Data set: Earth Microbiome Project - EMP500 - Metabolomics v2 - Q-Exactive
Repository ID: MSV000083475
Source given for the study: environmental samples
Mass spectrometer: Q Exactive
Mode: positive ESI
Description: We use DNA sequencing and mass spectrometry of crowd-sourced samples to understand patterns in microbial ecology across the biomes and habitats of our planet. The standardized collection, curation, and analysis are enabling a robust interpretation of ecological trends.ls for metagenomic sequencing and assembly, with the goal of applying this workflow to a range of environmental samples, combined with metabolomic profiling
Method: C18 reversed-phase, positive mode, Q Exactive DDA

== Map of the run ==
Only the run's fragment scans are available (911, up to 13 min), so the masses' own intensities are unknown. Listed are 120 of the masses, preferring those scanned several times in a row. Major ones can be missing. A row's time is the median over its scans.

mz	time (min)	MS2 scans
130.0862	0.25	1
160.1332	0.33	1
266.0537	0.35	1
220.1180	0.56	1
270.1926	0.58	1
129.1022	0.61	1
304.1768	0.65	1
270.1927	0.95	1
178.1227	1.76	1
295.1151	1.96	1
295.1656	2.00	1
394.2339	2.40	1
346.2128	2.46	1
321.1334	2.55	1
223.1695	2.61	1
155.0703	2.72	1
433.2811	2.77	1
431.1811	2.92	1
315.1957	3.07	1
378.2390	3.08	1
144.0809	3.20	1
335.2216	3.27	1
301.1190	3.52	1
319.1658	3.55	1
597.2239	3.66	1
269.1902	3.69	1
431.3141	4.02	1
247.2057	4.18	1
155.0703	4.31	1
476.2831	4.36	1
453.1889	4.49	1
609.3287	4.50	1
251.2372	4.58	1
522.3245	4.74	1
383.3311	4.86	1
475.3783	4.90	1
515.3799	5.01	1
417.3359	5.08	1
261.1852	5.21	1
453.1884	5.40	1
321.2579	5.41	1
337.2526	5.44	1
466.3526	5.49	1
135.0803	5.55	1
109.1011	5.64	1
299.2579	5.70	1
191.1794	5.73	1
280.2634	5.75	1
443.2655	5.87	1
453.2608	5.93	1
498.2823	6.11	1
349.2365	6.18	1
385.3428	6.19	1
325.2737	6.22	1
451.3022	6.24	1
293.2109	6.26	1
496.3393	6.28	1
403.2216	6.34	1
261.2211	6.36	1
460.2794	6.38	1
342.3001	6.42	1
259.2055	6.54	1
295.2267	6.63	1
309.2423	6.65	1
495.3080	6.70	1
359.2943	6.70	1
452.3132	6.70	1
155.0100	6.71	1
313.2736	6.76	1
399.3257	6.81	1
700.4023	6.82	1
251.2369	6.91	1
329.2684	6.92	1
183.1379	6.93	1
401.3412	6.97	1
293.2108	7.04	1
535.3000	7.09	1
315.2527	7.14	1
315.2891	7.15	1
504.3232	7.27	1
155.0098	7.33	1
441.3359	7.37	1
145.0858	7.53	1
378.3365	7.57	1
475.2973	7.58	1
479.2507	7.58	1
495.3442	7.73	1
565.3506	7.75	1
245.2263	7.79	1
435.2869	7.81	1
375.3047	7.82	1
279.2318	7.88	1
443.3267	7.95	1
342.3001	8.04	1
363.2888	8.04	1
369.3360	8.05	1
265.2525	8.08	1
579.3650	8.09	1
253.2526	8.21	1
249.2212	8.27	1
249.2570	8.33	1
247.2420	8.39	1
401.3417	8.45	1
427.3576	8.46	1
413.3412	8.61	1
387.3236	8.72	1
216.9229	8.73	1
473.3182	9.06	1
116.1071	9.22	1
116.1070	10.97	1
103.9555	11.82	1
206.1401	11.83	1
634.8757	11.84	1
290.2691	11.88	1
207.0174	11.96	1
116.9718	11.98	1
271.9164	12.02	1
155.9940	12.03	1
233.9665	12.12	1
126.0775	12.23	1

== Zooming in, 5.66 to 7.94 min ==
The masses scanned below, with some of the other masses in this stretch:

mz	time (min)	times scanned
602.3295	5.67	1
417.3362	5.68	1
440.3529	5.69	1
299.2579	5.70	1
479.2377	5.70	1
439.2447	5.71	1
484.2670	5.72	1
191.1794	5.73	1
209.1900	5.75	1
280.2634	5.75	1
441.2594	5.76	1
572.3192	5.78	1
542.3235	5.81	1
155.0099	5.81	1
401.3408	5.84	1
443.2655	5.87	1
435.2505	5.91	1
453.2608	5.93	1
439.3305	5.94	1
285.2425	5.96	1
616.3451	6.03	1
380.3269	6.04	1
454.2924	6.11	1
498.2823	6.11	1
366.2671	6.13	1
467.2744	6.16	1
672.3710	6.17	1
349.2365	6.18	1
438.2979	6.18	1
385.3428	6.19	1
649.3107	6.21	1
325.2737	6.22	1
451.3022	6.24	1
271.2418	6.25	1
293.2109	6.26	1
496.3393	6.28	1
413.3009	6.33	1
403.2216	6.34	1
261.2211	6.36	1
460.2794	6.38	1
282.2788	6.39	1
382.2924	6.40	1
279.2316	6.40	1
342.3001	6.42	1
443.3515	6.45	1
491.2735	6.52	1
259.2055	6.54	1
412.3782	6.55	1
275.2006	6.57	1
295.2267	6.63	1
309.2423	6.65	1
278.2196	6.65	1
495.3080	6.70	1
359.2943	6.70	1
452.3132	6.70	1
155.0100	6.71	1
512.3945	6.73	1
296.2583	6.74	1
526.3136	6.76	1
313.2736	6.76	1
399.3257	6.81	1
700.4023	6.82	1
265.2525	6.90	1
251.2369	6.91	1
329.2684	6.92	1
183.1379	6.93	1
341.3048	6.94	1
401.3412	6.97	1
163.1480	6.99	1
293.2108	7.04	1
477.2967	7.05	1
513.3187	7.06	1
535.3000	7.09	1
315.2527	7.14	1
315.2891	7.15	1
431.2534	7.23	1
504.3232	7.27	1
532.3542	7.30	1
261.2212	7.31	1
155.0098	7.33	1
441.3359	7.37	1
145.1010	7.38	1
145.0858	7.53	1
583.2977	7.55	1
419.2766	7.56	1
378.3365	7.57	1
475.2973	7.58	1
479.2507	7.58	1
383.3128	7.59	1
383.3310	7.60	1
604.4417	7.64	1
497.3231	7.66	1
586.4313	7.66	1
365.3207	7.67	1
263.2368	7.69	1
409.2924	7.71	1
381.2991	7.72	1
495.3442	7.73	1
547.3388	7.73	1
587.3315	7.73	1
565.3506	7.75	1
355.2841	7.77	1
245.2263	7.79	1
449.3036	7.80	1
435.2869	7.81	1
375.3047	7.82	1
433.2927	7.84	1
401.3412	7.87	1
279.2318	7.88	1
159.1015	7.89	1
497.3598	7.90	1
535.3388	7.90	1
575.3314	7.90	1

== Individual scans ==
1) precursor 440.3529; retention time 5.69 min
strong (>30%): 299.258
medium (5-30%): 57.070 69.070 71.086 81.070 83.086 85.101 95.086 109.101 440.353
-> Fragments with one fitting formula: 95.086 C7H11+, 85.101 C6H13+, 81.070 C6H9+, 71.086 C5H11+, 57.070 C4H9+. No confident formula. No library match.

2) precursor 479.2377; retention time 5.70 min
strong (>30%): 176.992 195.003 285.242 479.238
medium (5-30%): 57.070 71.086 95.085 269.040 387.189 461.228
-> Fragment formulas: 387.189 C17H33NaO6P+, 285.242 C17H33O3+, 195.003 C3H9NaO6P+, 176.992 C3H7NaO5P+. Tentatively the lipid LPG 14:0 (C20H41O9P, [M+Na]+).

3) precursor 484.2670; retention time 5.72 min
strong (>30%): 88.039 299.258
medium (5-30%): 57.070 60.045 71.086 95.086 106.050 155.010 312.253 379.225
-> Fragment formulas: 299.258 C18H35O3+, 106.050 C3H8NO3+, 88.039 C3H6NO2+. Tentatively the lipid LPS 15:0 (C21H42NO9P, [M+H]+).

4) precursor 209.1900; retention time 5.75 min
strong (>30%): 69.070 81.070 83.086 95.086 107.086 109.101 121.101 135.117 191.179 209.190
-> Neutral losses: H2O to 191.179. Fragment formulas: 191.179 C14H23+, 95.086 C7H11+, 69.070 C5H9+. C14H25O+; most likely C14H26O2 as [M+H-H2O]+. No structure assigned. Likely class: Fatty Acyls.

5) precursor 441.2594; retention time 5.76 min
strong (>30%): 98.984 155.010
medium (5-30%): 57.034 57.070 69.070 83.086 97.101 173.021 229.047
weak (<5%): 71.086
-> Assigned ions: 173.021 C3H10O6P+, 155.010 C3H8O5P+, 98.984 H4O4P+. Tentatively the lipid LPG O-14:1 (C20H41O8P, [M+H]+).

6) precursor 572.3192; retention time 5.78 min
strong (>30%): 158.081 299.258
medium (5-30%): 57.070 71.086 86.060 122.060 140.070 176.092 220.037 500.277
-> Ion formula probably C30H47NNaO8+. This ion alone may not settle the call.

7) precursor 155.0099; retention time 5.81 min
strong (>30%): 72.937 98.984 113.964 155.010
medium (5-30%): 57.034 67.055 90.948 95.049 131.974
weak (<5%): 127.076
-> Neutral losses: H3PO4 to 57.034. Fragments: 98.984 H4O4P+, 57.034 C3H5O+. The ion is C3H8O5P+. Some main peaks are unassigned, so the spectrum may be mixed.

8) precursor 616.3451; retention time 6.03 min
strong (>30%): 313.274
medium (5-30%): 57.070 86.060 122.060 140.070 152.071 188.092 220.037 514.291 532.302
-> Assigned ions: 313.274 C19H37O3+, 188.092 C8H14NO4+, 152.071 C8H10NO2+, 140.070 C7H10NO2+. C27H55NO12P+; most likely C27H54NO12P as [M+H]+. No structure assigned. Likely class: Glycerophospholipids.

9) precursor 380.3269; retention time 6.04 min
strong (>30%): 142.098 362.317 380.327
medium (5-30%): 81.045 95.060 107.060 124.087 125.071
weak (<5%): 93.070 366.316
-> Assigned ions: 362.317 C22H40N3O+, 142.098 C6H12N3O+. C22H42N3O2+; most likely C22H41N3O2 as [M+H]+. No structure assigned.
Candidates for C22H41N3O2 [M+H]+, with the chance of each: CCCCCCCCCCCCCCCC(=O)NC(CO)Cc1cnc[nH]1 (in silico), p=20%; other, p=80%

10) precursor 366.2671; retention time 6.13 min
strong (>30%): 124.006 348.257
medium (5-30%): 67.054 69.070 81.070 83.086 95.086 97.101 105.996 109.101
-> Assigned ions: 348.257 C18H38NO3S+, 124.006 C2H6NO3S+, 109.101 C8H13+, 95.086 C7H11+, 83.086 C6H11+, 81.070 C6H9+. C18H40NO4S+; most likely C18H39NO4S as [M+H]+. No structure assigned.
Candidates for C18H39NO4S [M+H]+, with the chance of each: 2-amino-3-hydroxy-octadecane-1-sulfonate, CCCCCCCCCCCCCCCC(O)C(N)CS(=O)(=O)O, p=49%; other, p=51%

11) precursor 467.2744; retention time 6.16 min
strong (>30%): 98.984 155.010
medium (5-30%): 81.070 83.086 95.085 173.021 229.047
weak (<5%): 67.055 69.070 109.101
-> The ion is C22H44O8P+. Likely class: Glycerophospholipids.

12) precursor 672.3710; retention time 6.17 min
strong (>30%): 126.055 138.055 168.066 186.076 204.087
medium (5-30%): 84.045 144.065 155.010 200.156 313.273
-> Fragments with one fitting formula: 168.066 C8H10NO3+, 144.065 C6H10NO3+, 138.055 C7H8NO2+, 126.055 C6H8NO2+, 84.045 C4H6NO+. Formula candidates: C30H59NO13P+ 0.40; C35H55NNaO10+ 0.17. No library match.

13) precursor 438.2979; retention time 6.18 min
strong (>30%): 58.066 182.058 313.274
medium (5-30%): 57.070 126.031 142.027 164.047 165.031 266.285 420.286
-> Fragment formulas: 313.274 C19H37O3+, 182.058 C5H13NO4P+. C21H45NO6P+; most likely C21H44NO6P as [M+H]+. No structure assigned.

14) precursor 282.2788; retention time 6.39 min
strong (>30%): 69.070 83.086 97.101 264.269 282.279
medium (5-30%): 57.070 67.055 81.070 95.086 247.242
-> Fragments: 264.269 C18H34N+, 97.101 C7H13+, 83.086 C6H11+, 69.070 C5H9+. The ion is C18H36NO+. Likely class: Fatty Acyls.

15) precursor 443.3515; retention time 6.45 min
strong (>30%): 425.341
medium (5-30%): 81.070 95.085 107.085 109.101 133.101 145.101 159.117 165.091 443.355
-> Fragments: 425.341 C29H45O2+, 165.091 C10H13O2+, 159.117 C12H15+, 145.101 C11H13+, 95.085 C7H11+, 81.070 C6H9+. Level 3: related to the [M+H-H2O]+ ion of 7alpha-Hydroxycholesterol, CC(C)CCCC(C)C1CCC2C3C(O)C=C4CC(O)CCC4(C)C3CCC12C, with +C2H2O2 (+58.0055 Da). That gives C29H47O3+. The formula is firmer than the structure.

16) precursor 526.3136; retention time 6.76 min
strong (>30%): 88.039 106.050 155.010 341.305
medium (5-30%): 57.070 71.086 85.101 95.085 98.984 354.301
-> Peaks explained: 341.305 C21H41O3+, 155.010 C3H8O5P+, 106.050 C3H8NO3+. Tentative: LPS 18:0 (C24H48NO9P, [M+H]+).

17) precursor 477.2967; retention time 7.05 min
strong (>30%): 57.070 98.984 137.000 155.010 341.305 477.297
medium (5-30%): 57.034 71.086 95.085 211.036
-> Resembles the [M+Na]+ spectrum of LPA 18:0 (m/z 461.2639); the precursor differs by +CH4. So [M+Na]+ of C22H47O7P. The scaffold is a hypothesis.

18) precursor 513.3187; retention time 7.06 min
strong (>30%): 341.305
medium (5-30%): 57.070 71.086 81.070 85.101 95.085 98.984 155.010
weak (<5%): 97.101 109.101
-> Assigned ions: 341.305 C21H41O3+, 155.010 C3H8O5P+, 71.086 C5H11+, 57.070 C4H9+. Probably LPG 18:0, C24H49O9P, as [M+H]+.

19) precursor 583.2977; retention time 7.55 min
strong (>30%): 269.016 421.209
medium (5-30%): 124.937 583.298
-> Formula candidates: C25H48N2O11P+ 0.14; C27H43N4O10+ 0.09. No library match.

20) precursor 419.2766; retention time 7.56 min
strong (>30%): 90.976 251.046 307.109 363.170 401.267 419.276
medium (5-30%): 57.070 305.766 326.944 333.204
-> Neutral losses: H2O to 401.267. Fragment formulas: 401.267 C23H38NaO4+, 333.204 C18H30NaO4+, 57.070 C4H9+. C23H40NaO5+; most likely C23H40O5 as [M+Na]+. No structure assigned.

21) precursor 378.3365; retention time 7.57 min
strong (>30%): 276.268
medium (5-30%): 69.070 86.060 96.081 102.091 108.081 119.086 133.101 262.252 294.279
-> Peaks explained: 276.268 C19H34N+, 133.101 C10H13+, 119.086 C9H11+, 102.091 C5H12NO+, 86.060 C4H8NO+, 69.070 C5H9+. Probably Cer 24:2;O2, C24H45NO3, as [M+H-H2O]+.

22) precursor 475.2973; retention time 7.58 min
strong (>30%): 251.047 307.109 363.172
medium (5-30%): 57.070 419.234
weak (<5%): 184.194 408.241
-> Assigned ions: 363.172 C20H28O4P+, 307.109 C16H20O4P+, 251.047 C12H12O4P+, 57.070 C4H9+. [M+H]+ of C28H43O4P; best candidate, uncertain: bis(2,4-ditert-butylphenyl) hydrogen phosphate, CC(C)(C)c1ccc(OP(=O)(O)Oc2ccc(C(C)(C)C)cc2C(C)(C)C)c(C(C)(C)C)c1. Likely class: Organic phosphoric acids and derivatives.
Candidates for C28H43O4P [M+H]+, with the chance of each: bis(2,4-ditert-butylphenyl) hydrogen phosphate, CC(C)(C)c1ccc(OP(=O)(O)Oc2ccc(C(C)(C)C)cc2C(C)(C)C)c(C(C)(C)C)c1, p=59%; other, p=41%

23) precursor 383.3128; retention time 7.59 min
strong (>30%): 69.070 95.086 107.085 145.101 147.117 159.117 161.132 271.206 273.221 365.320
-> Fragments with one fitting formula: 161.132 C12H17+, 159.117 C12H15+, 147.117 C11H15+, 107.085 C8H11+, 69.070 C5H9+. No confident formula. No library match.

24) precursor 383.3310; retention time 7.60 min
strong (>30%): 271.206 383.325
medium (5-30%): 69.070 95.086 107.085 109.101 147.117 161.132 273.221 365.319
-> Assigned product ions: 365.319 C27H41+, 271.206 C19H27O+, 161.132 C12H17+, 107.085 C8H11+, 95.086 C7H11+, 69.070 C5H9+. C27H42O, [M+H]+: zymosterone or an isomer (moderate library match). CC(C)=CCCC(C)C1CCC2C3=C(CCC21C)C1(C)CCC(=O)CC1CC3. Compound class: Steroids and steroid derivatives.

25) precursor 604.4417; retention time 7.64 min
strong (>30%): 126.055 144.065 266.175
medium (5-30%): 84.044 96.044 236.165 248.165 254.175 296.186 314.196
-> Fragment formulas: 314.196 C16H28NO5+, 266.175 C15H24NO3+, 144.065 C6H10NO3+, 126.055 C6H8NO2+, 96.044 C5H6NO+, 84.044 C4H6NO+. Ion formula probably C32H62NO9+.

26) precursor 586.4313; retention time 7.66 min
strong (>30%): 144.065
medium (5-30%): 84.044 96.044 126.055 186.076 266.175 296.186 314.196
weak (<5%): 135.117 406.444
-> Assigned ions: 266.175 C15H24NO3+, 144.065 C6H10NO3+. Ion formula probably C32H60NO8+.

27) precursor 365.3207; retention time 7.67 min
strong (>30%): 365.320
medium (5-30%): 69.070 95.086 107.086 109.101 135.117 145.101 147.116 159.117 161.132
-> Elutes with scan 24, and the two masses fit one molecule, C27H42O, as [M+H]+ there and [M+H-H2O]+ here. That would make the ion C27H41+.

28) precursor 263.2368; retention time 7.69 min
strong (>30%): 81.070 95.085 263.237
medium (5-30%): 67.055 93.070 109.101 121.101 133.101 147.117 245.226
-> Neutral losses: H2O to 245.226. Fragments: 245.226 C18H29+, 109.101 C8H13+, 95.085 C7H11+, 81.070 C6H9+. The ion is C18H31O+.

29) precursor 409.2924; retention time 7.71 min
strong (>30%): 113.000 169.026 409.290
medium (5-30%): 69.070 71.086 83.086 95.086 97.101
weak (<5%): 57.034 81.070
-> Fragments with one fitting formula: 97.101 C7H13+, 95.086 C7H11+, 83.086 C6H11+, 71.086 C5H11+, 69.070 C5H9+. Formula candidates: C22H42NaO5+ 0.10. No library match.

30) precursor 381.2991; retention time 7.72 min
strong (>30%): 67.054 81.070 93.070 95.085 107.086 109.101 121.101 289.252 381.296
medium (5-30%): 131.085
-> Assigned ions: 289.252 C20H33O+, 95.085 C7H11+, 81.070 C6H9+. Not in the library, but it fragments like MG 18:3 offset by +28.0313 = +C2H4. Likely C23H40O4, observed as [M+H]+. Likely change: C2H4 more (chain two carbons longer, or two methyls).

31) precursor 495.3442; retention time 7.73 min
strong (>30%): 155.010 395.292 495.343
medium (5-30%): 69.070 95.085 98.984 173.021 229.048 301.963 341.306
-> C30H48NaO4+; most likely C30H48O4 as [M+Na]+. No structure assigned. A better scan would help confirm this.
Candidates for C30H48O4 [M+Na]+, with the chance of each: 27-Hydroxyisomangiferolic acid, CC(CCC=C(CO)C(=O)O)C1CCC2(C)C3CCC4C(C)(C)C(O)CCC45CC35CCC12C, p=10%; CC(=CCCC(C)=CCCC1C(C)(O)CCC2C(C)(C)C(=O)CCC12C)CCC=C(C)C(=O)O, p=6%; 3,22-Dihydroxycycloart-24-en-26-oic acid, CC(=CCC(O)C(C)C1CCC2(C)C3CCC4C(C)(C)C(O)CCC45CC35CCC12C)C(=O)O, p=3%; other, p=81%

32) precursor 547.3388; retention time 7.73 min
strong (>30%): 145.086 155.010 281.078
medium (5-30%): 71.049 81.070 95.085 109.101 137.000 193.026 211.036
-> Peaks explained: 281.078 C10H18O7P+, 155.010 C3H8O5P+, 145.086 C7H13O3+, 137.000 C3H6O4P+, 95.085 C7H11+, 81.070 C6H9+. Ion formula probably C28H52O8P+.

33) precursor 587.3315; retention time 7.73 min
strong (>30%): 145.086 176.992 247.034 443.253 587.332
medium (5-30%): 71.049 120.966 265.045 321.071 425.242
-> Fragments: 443.253 C21H41NaO6P+, 425.242 C21H39NaO5P+, 265.045 C7H15NaO7P+, 247.034 C7H13NaO6P+, 176.992 C3H7NaO5P+, 145.086 C7H13O3+. Ion formula probably C28H53NaO9P+.

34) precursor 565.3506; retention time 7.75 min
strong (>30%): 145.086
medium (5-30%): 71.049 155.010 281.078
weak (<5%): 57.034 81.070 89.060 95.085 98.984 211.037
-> Fragments: 281.078 C10H18O7P+, 155.010 C3H8O5P+, 145.086 C7H13O3+, 71.049 C4H7O+. Ion formula probably C28H54O9P+.

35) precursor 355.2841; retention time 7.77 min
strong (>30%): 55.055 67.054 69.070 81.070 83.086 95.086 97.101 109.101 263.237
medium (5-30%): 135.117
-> Peaks explained: 263.237 C18H31O+, 95.086 C7H11+, 81.070 C6H9+. C21H39O4+; most likely C21H38O4 as [M+H]+. No structure assigned.

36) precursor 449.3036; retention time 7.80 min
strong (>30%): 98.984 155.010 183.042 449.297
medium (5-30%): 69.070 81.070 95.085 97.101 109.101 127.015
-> Fragments with one fitting formula: 109.101 C8H13+, 97.101 C7H13+, 95.085 C7H11+, 81.070 C6H9+, 69.070 C5H9+. Formula candidates: C23H46O6P+ 0.20. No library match.

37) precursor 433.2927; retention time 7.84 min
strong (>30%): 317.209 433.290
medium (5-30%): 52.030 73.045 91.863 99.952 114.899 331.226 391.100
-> The ion is C24H42NaO5+. A better scan would help confirm this.

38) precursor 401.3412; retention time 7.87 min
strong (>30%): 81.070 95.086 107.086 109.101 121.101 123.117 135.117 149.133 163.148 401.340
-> Fragments: 149.133 C11H17+, 95.086 C7H11+. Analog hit: Lithocholic acid | CC(CCC(=O)O)C1CCC2C3CCC4CC(O)CCC4(C)C3CCC12C | [M+H-H2O]+ | delta +42.0470 | +C3H6. Ion formula C27H45O2+. The link is tentative.

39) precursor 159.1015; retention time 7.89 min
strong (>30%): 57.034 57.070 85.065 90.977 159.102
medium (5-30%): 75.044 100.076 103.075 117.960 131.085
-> The ion is C8H15O3+.
Candidates for C8H16O4 [M+H-H2O]+, with the chance of each: 3-(3-methylbutyryl)-glycerol, CC(C)CC(=O)OCC(O)CO, p=12%; 1,3-dihydroxypropan-2-yl 3-methylbutanoate, CC(C)CC(=O)OC(CO)CO, p=11%; pentanoic acid 2,3-dihydroxy-propyl ester, CCCCC(=O)OCC(O)CO, p=7%; other, p=70%

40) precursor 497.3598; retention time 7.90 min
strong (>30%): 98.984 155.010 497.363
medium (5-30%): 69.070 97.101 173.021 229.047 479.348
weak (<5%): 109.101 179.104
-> Ion formula probably C25H54O7P+.
Candidates for C25H53O7P [M+H]+, with the chance of each: CCCCCCCCCCCCCCCCCCCCC(O)COCC(O)COP(=O)(O)O (in silico), p=11%; CCCCCCCCCCCCCCCCCCCCC(O)COP(=O)(O)OCC(O)CO (in silico), p=3%; other, p=86%

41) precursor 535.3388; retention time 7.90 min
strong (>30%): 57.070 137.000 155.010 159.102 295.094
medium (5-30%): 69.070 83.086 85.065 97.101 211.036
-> The ion is C32H48NaO5+. This ion alone may not settle the call.

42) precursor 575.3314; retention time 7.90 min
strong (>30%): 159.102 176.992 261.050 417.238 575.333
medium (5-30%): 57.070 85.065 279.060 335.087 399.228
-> Fragments with one fitting formula: 159.102 C8H15O3+, 85.065 C5H9O+, 57.070 C4H9+. No confident formula. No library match.

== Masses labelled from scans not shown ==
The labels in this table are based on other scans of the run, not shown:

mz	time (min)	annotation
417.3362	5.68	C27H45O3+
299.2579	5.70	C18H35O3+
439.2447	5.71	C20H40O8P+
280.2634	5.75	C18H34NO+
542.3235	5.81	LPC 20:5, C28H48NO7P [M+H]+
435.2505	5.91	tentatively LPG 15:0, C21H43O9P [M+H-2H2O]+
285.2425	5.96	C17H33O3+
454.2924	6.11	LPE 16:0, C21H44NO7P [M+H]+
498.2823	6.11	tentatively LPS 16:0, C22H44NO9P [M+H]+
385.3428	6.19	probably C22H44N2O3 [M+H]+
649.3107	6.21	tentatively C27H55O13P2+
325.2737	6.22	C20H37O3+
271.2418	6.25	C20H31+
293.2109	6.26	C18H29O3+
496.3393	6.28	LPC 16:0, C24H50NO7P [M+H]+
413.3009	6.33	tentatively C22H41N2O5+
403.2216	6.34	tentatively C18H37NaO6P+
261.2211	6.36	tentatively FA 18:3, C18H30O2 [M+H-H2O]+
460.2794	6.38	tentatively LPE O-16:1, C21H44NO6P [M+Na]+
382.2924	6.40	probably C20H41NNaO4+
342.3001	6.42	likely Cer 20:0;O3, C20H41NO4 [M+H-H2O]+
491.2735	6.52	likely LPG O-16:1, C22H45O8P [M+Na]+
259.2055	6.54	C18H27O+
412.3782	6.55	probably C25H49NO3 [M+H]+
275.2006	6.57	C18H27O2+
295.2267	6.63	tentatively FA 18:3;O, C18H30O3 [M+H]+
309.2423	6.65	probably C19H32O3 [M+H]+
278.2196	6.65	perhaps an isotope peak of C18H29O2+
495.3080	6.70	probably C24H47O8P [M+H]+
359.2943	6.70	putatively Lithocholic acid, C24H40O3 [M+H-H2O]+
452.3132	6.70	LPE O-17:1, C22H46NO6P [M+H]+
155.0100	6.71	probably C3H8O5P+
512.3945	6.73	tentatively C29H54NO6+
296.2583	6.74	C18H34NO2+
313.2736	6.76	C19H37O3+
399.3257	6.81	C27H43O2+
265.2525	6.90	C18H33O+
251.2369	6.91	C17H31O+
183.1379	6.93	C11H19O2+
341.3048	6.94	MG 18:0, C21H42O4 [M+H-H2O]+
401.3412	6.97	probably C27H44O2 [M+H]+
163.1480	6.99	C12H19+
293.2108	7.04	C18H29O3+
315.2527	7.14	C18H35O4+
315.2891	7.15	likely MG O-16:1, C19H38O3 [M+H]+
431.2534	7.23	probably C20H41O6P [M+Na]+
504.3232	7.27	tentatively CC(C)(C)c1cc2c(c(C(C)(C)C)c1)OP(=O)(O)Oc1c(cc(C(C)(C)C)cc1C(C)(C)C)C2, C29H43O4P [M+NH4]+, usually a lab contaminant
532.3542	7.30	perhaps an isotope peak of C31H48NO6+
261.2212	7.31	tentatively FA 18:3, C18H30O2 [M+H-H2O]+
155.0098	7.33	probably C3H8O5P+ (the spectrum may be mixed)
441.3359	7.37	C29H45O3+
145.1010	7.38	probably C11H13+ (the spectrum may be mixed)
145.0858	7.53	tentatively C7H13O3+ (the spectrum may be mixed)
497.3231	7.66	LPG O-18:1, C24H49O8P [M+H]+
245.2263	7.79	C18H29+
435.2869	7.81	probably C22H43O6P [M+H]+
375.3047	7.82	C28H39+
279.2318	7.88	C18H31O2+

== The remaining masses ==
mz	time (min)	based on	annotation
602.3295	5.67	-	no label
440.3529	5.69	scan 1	no label
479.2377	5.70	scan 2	tentatively LPG 14:0, C20H41O9P [M+Na]+
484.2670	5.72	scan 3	tentatively LPS 15:0, C21H42NO9P [M+H]+
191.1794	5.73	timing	probably [M+H-2H2O]+ of the molecule that gives 209.1900 (C14H26O2)
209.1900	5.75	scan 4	probably C14H26O2 [M+H-H2O]+
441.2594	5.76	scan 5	tentatively LPG O-14:1, C20H41O8P [M+H]+
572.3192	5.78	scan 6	tentatively C30H47NNaO8+
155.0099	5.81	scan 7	probably C3H8O5P+ (the spectrum may be mixed)
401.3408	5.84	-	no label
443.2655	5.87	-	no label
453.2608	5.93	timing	probably [M+H-H2O]+ of the molecule that gives 435.2505 (tentatively LPG 15:0)
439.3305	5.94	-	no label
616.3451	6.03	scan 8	probably C27H54NO12P [M+H]+
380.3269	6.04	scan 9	probably C22H41N3O2 [M+H]+
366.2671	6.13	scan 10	probably C18H39NO4S [M+H]+
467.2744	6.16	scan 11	C22H44O8P+
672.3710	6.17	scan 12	no label
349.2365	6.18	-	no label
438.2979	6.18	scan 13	probably C21H44NO6P [M+H]+
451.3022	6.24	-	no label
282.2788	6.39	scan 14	C18H36NO+
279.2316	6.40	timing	probably [M+H]+ of the molecule that gives 261.2211 (tentatively FA 18:3)
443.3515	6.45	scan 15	C29H47O3+
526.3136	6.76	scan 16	tentatively LPS 18:0 or an isomer, C24H48NO9P [M+H]+
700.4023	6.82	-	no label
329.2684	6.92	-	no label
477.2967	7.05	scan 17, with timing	probably C22H47O7P [M+Na]+, though it may just be [M+H-2H2O]+ of the molecule that gives 513.3187 (likely LPG 18:0)
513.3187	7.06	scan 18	likely LPG 18:0, C24H49O9P [M+H]+
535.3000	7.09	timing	probably [M+Na]+ of the molecule that gives 513.3187 (likely LPG 18:0)
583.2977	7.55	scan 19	no label
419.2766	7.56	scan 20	probably C23H40O5 [M+Na]+
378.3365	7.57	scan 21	likely Cer 24:2;O2, C24H45NO3 [M+H-H2O]+
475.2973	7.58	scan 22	tentatively bis(2,4-ditert-butylphenyl) hydrogen phosphate, C28H43O4P [M+H]+, usually a lab contaminant
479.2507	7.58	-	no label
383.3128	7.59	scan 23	no label
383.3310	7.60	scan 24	tentatively zymosterone or an isomer, C27H42O [M+H]+
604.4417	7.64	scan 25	tentatively C32H62NO9+
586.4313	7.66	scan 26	tentatively C32H60NO8+
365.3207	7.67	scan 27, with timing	probably [M+H-H2O]+ of the molecule that gives 383.3310 (tentatively zymosterone or an isomer)
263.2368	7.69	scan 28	C18H31O+
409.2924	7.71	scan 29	no label
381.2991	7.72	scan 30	probably C23H40O4 [M+H]+
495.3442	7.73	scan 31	probably C30H48O4 [M+Na]+
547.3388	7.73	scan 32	tentatively C28H52O8P+
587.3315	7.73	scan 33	tentatively C28H53NaO9P+
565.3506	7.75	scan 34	tentatively C28H54O9P+
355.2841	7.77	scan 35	probably C21H38O4 [M+H]+
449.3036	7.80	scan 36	no label
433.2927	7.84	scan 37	probably C24H42NaO5+
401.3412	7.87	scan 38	C27H45O2+
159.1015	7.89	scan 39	C8H15O3+
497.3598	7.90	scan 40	tentatively C25H54O7P+
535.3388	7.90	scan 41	probably C32H48NaO5+
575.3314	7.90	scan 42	no label

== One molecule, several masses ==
- At 5.75 min, 2 masses probably come from one molecule, C14H26O2: 209.1900 [M+H-H2O]+ and 191.1794 [M+H-2H2O]+.
- At 5.91 min, 2 masses probably come from one molecule, tentatively LPG 15:0 (C21H43O9P): 435.2505 [M+H-2H2O]+ and 453.2608 [M+H-H2O]+.
- At 6.36 min, 2 masses probably come from one molecule, tentatively FA 18:3 (C18H30O2): 261.2211 [M+H-H2O]+ and 279.2316 [M+H]+.
- At 7.06 min, 2 masses probably come from one molecule, likely LPG 18:0 (C24H49O9P): 513.3187 [M+H]+ and 535.3000 [M+Na]+.
- At 7.60 min, 2 masses probably come from one molecule, tentatively zymosterone or an isomer (C27H42O): 383.3310 [M+H]+ and 365.3207 [M+H-H2O]+.